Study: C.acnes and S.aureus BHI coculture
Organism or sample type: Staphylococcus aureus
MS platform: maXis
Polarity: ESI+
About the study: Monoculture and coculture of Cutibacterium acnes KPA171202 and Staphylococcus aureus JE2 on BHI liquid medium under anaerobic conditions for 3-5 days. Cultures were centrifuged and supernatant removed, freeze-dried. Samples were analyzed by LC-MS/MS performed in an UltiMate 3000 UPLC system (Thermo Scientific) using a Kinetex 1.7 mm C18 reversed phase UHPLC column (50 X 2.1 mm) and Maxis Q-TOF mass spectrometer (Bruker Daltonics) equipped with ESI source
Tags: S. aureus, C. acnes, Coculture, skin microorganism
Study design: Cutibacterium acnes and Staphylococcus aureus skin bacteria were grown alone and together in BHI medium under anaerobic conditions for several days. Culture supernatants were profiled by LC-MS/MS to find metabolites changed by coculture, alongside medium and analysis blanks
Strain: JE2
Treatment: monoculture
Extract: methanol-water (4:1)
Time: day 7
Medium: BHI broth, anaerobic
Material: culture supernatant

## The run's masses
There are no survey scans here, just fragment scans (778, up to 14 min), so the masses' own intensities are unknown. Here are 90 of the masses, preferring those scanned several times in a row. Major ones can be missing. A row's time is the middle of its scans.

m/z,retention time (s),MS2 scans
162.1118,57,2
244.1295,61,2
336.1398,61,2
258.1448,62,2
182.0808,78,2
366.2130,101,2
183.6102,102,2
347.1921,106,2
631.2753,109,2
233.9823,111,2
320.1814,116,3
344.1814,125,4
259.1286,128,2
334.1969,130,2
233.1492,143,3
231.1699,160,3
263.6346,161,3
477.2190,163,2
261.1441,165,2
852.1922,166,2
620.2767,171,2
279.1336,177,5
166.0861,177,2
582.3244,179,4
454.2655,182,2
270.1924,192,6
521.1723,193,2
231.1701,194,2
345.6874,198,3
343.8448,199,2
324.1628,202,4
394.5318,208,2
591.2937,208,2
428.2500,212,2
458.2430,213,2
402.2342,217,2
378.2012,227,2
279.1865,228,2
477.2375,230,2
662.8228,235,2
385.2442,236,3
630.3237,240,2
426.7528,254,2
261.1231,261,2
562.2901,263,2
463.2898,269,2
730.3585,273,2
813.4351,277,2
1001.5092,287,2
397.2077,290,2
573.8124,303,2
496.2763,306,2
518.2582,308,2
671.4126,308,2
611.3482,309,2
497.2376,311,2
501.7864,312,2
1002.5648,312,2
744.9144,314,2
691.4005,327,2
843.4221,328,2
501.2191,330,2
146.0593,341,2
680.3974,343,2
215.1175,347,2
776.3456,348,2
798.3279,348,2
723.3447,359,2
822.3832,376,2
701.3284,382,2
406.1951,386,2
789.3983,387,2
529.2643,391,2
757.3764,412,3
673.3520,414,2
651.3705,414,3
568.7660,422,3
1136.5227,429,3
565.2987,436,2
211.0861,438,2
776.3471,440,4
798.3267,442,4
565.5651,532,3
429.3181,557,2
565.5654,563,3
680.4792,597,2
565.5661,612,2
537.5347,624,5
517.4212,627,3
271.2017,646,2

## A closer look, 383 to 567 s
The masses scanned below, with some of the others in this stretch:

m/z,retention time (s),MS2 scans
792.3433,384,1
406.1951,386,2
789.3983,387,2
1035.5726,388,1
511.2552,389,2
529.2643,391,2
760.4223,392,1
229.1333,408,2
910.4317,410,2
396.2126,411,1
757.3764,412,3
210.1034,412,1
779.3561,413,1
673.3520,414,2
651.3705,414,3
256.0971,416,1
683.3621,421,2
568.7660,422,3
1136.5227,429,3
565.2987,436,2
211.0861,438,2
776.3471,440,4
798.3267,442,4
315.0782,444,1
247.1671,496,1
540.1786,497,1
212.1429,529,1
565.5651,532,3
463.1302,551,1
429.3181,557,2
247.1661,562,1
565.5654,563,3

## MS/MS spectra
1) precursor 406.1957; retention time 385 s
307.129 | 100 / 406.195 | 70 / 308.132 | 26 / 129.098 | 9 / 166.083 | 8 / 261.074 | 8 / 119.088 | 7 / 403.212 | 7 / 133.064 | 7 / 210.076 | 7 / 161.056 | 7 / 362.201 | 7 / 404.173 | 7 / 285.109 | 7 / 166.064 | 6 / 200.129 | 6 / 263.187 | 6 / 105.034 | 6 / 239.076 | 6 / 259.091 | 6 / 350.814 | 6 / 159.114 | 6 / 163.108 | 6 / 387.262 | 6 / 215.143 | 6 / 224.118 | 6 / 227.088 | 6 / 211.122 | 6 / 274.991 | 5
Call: Ion C18H29N3NaO6+, likely [M+Na]+ of C18H29N3O6; structure open. A better scan would help confirm this.
Assigned peaks:
105.034 C7H5O+
133.064 C9H9O+
161.056 C8H10NaO2+
163.108 C6H15N2O3+
166.064 C12H8N+
166.083 C7H13NNaO2+
210.076 C10H12NO4+
211.122 C14H15N2+
215.143 C15H19O+
227.088 C9H16NaO5+
259.091 C10H15N2O6+
285.109 C15H18NaO4+
406.195 C18H29N3NaO6+ precursor

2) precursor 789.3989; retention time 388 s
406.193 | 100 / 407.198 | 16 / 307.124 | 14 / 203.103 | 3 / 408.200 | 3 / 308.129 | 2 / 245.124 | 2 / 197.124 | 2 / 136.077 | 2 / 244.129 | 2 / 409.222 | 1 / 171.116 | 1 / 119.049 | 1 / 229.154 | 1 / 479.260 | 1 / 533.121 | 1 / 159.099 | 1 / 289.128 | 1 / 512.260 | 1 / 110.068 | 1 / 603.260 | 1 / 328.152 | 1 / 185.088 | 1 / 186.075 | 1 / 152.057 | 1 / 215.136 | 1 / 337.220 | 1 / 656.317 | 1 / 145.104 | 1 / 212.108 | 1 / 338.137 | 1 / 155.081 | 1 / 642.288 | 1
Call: Elutes with scan 1, and together they fit one molecule, C18H29N3O6, as [M+Na]+ there and [2M+Na]+ here. That would make the ion C36H58N6NaO12+.

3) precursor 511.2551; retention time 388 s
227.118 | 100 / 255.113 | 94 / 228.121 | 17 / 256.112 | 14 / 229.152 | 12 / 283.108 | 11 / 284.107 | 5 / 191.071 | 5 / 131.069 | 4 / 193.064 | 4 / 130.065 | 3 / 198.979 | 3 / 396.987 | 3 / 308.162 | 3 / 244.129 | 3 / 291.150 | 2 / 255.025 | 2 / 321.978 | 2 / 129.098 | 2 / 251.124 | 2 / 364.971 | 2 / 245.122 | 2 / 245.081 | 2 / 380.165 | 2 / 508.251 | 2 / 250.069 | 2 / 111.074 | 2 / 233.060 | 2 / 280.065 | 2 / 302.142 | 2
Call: Ion C27H35N4O6+, likely [M+H]+ of C27H34N4O6; structure open.

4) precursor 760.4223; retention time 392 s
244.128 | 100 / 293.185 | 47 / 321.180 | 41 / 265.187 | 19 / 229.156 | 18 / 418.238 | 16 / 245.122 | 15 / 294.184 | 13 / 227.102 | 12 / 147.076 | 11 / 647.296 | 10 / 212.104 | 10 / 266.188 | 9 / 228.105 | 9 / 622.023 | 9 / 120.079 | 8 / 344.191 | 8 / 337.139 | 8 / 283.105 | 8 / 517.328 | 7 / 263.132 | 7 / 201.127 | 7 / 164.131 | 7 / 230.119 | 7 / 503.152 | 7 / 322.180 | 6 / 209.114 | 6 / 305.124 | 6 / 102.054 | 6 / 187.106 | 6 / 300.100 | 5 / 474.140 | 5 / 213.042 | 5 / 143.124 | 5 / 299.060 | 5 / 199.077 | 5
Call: By mass alone: 147.076 C5H11N2O3+, 102.054 C4H8NO2+.

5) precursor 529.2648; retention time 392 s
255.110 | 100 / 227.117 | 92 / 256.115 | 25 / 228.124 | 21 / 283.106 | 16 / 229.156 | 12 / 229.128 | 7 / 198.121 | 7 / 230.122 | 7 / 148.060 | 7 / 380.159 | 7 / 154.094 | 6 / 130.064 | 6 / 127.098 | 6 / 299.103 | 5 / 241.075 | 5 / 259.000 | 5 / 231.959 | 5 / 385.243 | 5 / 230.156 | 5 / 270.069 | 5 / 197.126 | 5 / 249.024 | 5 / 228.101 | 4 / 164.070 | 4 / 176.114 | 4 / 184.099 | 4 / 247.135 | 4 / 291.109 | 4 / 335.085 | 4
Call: Tentative composition C27H37N4O7+. This ion alone may not settle the call.
Assigned peaks:
127.098 C5H11N4+
130.064 C9H8N+
148.060 C5H10NO4+
164.070 C9H10NO2+
227.117 C14H15N2O+
228.101 C14H14NO2+
228.124 C14H16N2O+•
229.156 C14H19N3+•
241.075 C17H9N2+
249.024 C9H5N4O5+
283.106 C16H15N2O3+
335.085 C15H15N2O7+
380.159 C21H22N3O4+

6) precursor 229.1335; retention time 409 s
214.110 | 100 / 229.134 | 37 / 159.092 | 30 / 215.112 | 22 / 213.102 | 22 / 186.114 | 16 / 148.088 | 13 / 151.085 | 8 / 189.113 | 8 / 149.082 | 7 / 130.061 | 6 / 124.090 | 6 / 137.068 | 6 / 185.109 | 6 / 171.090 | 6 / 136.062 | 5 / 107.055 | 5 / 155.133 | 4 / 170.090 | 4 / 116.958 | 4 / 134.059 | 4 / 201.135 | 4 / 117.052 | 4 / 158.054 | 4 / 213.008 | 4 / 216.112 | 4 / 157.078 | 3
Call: Ion C14H17N2O+, likely [M+H]+ of C14H16N2O; structure open. A better scan would help confirm this.
Possible structures for C14H16N2O [M+H]+ (probability):
7-methoxy-1,2,3,4-tetrahydroacridin-9-amine, COc1ccc2nc3c(c(N)c2c1)CCCC3 (21%)
something else (79%)
Assigned peaks:
148.088 C10H12O+•
151.085 C8H11N2O+
159.092 C10H11N2+
171.090 C11H11N2+
186.114 C12H14N2+•
213.102 C13H13N2O+
214.110 C13H14N2O+•
229.134 C14H17N2O+ precursor

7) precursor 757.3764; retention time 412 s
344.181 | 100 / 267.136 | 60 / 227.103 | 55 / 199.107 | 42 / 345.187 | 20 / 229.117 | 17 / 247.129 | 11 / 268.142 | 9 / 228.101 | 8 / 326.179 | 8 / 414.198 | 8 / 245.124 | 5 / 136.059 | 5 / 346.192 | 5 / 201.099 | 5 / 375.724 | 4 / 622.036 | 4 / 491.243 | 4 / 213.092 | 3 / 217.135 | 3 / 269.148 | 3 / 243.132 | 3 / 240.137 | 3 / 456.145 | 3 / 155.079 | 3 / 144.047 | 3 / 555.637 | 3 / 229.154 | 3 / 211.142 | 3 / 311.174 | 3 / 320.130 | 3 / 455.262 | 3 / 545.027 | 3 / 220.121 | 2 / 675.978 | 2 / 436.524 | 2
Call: Tentative composition C37H53N6O11+. A better scan would help confirm this.
Assigned peaks:
136.059 C4H10NO4+
199.107 C9H15N2O3+
227.103 C11H11N6+
228.101 C14H14NO2+
229.117 C10H17N2O4+
245.124 C9H17N4O4+
247.129 C11H15N6O+
267.136 C18H19O2+
326.179 C13H28NO8+
344.181 C15H26N3O6+

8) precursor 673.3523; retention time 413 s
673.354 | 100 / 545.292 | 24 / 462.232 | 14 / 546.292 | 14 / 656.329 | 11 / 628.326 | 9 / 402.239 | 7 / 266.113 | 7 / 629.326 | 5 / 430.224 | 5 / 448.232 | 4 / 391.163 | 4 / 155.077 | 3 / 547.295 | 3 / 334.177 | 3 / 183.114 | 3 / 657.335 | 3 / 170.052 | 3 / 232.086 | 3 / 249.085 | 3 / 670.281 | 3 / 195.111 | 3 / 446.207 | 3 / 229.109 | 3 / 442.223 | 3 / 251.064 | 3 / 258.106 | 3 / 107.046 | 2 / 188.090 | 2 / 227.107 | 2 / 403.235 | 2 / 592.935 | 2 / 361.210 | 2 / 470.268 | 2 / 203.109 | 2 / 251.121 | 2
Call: Ion C31H50N6NaO9+, likely [M+Na]+ of C31H50N6O9; structure open. A better scan would help confirm this.
Assigned peaks:
107.046 C5H8NaO+
170.052 C4H9N3NaO3+
195.111 C8H13N5O+•
229.109 C14H15NO2+•
232.086 C15H10N3+
251.121 C8H16N6NaO2+
266.113 C12H16N3O4+
402.239 C25H33NNaO2+
403.235 C24H32N2NaO2+
430.224 C16H33N5NaO7+
442.223 C28H30N2O3+•
628.326 C30H47N5NaO8+
673.354 C31H50N6NaO9+ precursor

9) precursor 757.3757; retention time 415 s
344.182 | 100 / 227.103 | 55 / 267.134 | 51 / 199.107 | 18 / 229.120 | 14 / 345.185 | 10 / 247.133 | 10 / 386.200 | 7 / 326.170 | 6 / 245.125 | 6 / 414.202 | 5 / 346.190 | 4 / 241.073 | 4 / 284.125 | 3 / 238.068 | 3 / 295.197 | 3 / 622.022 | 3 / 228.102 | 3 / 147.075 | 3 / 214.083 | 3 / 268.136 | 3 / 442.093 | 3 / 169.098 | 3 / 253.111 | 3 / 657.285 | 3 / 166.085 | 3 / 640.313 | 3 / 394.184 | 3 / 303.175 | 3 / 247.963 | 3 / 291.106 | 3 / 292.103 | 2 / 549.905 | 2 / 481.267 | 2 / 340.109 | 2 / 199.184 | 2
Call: Tentative composition C37H53N6O11+.
Assigned peaks:
199.107 C9H15N2O3+
227.103 C11H11N6+
229.120 C13H15N3O+•
247.133 C18H17N+•
326.170 C15H24N3O5+

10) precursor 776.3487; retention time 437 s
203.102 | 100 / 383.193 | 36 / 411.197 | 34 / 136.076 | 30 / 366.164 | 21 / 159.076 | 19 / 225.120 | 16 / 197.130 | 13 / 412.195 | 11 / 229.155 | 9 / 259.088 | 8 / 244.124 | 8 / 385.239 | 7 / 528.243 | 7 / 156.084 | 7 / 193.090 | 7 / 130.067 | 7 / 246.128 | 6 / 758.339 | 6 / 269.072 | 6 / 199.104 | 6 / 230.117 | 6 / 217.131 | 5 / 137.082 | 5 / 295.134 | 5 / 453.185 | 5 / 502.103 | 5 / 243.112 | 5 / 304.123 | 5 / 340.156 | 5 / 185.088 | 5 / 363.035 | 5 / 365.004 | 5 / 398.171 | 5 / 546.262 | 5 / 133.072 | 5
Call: Ion C35H50N7O13+, likely [M+H]+ of C35H49N7O13; structure open. A better scan would help confirm this.
Assigned peaks:
136.076 C8H10NO+
137.082 C6H9N4+
159.076 C6H11N2O3+
203.102 C8H15N2O4+
229.155 C11H21N2O3+
230.117 C14H16NO2+
243.112 C14H15N2O2+
244.124 C5H18N5O6+
246.128 C18H16N+
259.088 C5H15N4O8+
269.072 C6H13N4O8+
295.134 C8H19N6O6+
340.156 C9H22N7O7+
366.164 C17H24N3O6+
385.239 C13H33N6O7+
502.103 C17H20N5O13+

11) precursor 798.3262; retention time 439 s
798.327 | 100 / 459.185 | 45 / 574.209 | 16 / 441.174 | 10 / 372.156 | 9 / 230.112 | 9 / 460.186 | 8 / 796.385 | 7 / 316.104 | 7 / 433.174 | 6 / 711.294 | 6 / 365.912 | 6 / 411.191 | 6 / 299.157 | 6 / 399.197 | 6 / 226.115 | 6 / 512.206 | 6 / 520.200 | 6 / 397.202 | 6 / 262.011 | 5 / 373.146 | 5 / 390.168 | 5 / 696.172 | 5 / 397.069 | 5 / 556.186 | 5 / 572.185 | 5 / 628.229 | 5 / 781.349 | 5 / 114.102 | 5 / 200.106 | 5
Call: Comes out with scan 10, and the two masses fit one molecule, C35H49N7O13, as [M+H]+ there and [M+Na]+ here. That would make the ion C35H49N7NaO13+.
Assigned peaks:
114.102 C5H12N3+
200.106 C13H14NO+
226.115 C8H17N3NaO3+
316.104 C17H15N3NaO2+
798.327 C35H49N7NaO13+ precursor

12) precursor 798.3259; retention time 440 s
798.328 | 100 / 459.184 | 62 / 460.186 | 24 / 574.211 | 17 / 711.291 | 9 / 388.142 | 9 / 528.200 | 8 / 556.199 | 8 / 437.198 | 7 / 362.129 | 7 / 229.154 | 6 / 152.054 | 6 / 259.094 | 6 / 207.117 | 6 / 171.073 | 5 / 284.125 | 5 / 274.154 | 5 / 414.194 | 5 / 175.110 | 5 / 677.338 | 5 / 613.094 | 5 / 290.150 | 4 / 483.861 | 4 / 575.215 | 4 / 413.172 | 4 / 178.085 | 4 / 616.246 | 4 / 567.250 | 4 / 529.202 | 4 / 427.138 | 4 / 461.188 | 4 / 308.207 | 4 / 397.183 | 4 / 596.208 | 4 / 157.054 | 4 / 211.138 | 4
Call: Comes out with scan 10, and the two masses fit one molecule, C35H49N7O13, as [M+H]+ there and [M+Na]+ here. That would make the ion C35H49N7NaO13+.
Assigned peaks:
171.073 C5H12N2NaO3+
178.085 C10H12NO2+
207.117 C16H15+
229.154 C11H21N2O3+
274.154 C15H20N3O2+
528.200 C18H31N7NaO10+
677.338 C33H49N4O11+
711.291 C32H44N6NaO11+
798.328 C35H49N7NaO13+ precursor

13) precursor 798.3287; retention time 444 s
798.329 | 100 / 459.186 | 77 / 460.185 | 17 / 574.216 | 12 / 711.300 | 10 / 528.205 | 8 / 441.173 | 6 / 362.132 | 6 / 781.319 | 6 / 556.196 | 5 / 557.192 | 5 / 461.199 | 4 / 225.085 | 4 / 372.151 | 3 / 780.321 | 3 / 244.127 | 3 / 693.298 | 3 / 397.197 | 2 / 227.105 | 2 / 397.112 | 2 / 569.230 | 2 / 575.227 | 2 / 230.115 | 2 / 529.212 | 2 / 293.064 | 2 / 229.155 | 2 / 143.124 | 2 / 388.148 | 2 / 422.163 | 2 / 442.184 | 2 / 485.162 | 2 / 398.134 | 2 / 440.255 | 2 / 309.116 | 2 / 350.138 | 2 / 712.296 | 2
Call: Elutes with scan 10, and the two masses fit one molecule, C35H49N7O13, as [M+H]+ there and [M+Na]+ here. So this ion is probably C35H49N7NaO13+.

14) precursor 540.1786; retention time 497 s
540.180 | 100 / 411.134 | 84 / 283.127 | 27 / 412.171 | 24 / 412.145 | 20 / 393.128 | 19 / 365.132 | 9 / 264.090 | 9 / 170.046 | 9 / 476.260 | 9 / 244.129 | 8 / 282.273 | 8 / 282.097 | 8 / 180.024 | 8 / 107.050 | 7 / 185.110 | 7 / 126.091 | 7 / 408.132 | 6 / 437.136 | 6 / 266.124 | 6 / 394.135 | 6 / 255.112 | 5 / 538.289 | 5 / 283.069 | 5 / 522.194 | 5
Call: Neutral losses: C5H7NO3 to 411.134. By mass alone: 126.091 C7H12NO+.

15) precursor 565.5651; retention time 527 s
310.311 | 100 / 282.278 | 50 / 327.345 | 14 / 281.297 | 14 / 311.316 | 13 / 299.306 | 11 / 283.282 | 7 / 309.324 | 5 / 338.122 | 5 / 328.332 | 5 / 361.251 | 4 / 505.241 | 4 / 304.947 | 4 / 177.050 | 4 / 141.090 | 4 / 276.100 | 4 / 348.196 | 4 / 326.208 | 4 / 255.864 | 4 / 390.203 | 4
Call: Composition C36H73N2O2+; not identified further. A better scan would help confirm this.

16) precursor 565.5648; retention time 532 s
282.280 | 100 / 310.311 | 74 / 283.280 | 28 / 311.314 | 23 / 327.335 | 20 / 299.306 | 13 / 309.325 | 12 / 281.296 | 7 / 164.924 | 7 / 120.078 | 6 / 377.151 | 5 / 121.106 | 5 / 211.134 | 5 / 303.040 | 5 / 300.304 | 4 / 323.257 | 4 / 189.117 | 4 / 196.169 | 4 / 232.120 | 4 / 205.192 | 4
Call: Composition C36H73N2O2+; not identified further. A better scan would help confirm this.

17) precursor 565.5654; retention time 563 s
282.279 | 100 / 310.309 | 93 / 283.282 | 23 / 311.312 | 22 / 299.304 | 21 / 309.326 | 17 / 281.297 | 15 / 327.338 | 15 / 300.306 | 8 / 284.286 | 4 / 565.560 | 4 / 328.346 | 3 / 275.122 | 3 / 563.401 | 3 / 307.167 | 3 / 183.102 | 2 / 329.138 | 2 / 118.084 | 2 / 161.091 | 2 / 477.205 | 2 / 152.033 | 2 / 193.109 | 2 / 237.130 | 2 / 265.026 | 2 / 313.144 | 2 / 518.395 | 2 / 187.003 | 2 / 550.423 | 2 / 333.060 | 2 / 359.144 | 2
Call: Composition C36H73N2O2+; not identified further. A better scan would help confirm this.

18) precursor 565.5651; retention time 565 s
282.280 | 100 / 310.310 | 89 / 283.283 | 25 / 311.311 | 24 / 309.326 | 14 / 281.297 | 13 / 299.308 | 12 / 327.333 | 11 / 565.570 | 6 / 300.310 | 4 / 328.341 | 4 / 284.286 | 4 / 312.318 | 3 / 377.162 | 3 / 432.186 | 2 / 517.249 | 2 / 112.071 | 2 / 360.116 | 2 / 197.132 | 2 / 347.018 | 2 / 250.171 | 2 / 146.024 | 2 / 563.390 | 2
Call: Composition C36H73N2O2+; not identified further. A better scan would help confirm this.

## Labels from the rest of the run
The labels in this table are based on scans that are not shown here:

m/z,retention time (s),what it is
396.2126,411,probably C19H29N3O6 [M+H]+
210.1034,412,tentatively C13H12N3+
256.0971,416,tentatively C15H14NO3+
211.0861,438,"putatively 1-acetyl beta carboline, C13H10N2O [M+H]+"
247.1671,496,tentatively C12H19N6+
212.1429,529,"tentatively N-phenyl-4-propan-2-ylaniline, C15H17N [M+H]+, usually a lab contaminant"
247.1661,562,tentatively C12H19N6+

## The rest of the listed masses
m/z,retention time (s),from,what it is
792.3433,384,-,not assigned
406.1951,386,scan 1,probably C18H29N3O6 [M+Na]+
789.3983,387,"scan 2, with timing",probably [2M+Na]+ of the molecule that gives 406.1951 (C18H29N3O6)
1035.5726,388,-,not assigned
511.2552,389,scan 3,probably C27H34N4O6 [M+H]+
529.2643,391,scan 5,tentatively C27H37N4O7+
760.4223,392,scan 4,not assigned
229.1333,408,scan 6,probably C14H16N2O [M+H]+
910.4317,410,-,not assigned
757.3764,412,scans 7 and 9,tentatively C37H53N6O11+
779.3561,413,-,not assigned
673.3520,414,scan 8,probably C31H50N6O9 [M+Na]+
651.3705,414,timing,probably [M+H]+ of the molecule that gives 673.3520 (C31H50N6O9)
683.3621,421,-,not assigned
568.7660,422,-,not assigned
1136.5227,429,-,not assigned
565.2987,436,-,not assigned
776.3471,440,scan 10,probably C35H49N7O13 [M+H]+
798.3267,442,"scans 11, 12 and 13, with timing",probably [M+Na]+ of the molecule that gives 776.3471 (C35H49N7O13)
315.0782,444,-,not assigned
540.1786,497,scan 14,not assigned
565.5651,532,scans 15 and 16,probably C36H73N2O2+
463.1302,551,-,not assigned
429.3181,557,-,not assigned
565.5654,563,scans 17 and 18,probably C36H73N2O2+

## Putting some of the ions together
- At 386 s, 2 masses probably come from one molecule, C18H29N3O6: 406.1951 [M+Na]+ and 789.3983 [2M+Na]+.
- At 414 s, 2 masses probably come from one molecule, C31H50N6O9: 673.3520 [M+Na]+ and 651.3705 [M+H]+.
- At 440 s, 2 masses probably come from one molecule, C35H49N7O13: 776.3471 [M+H]+ and 798.3267 [M+Na]+.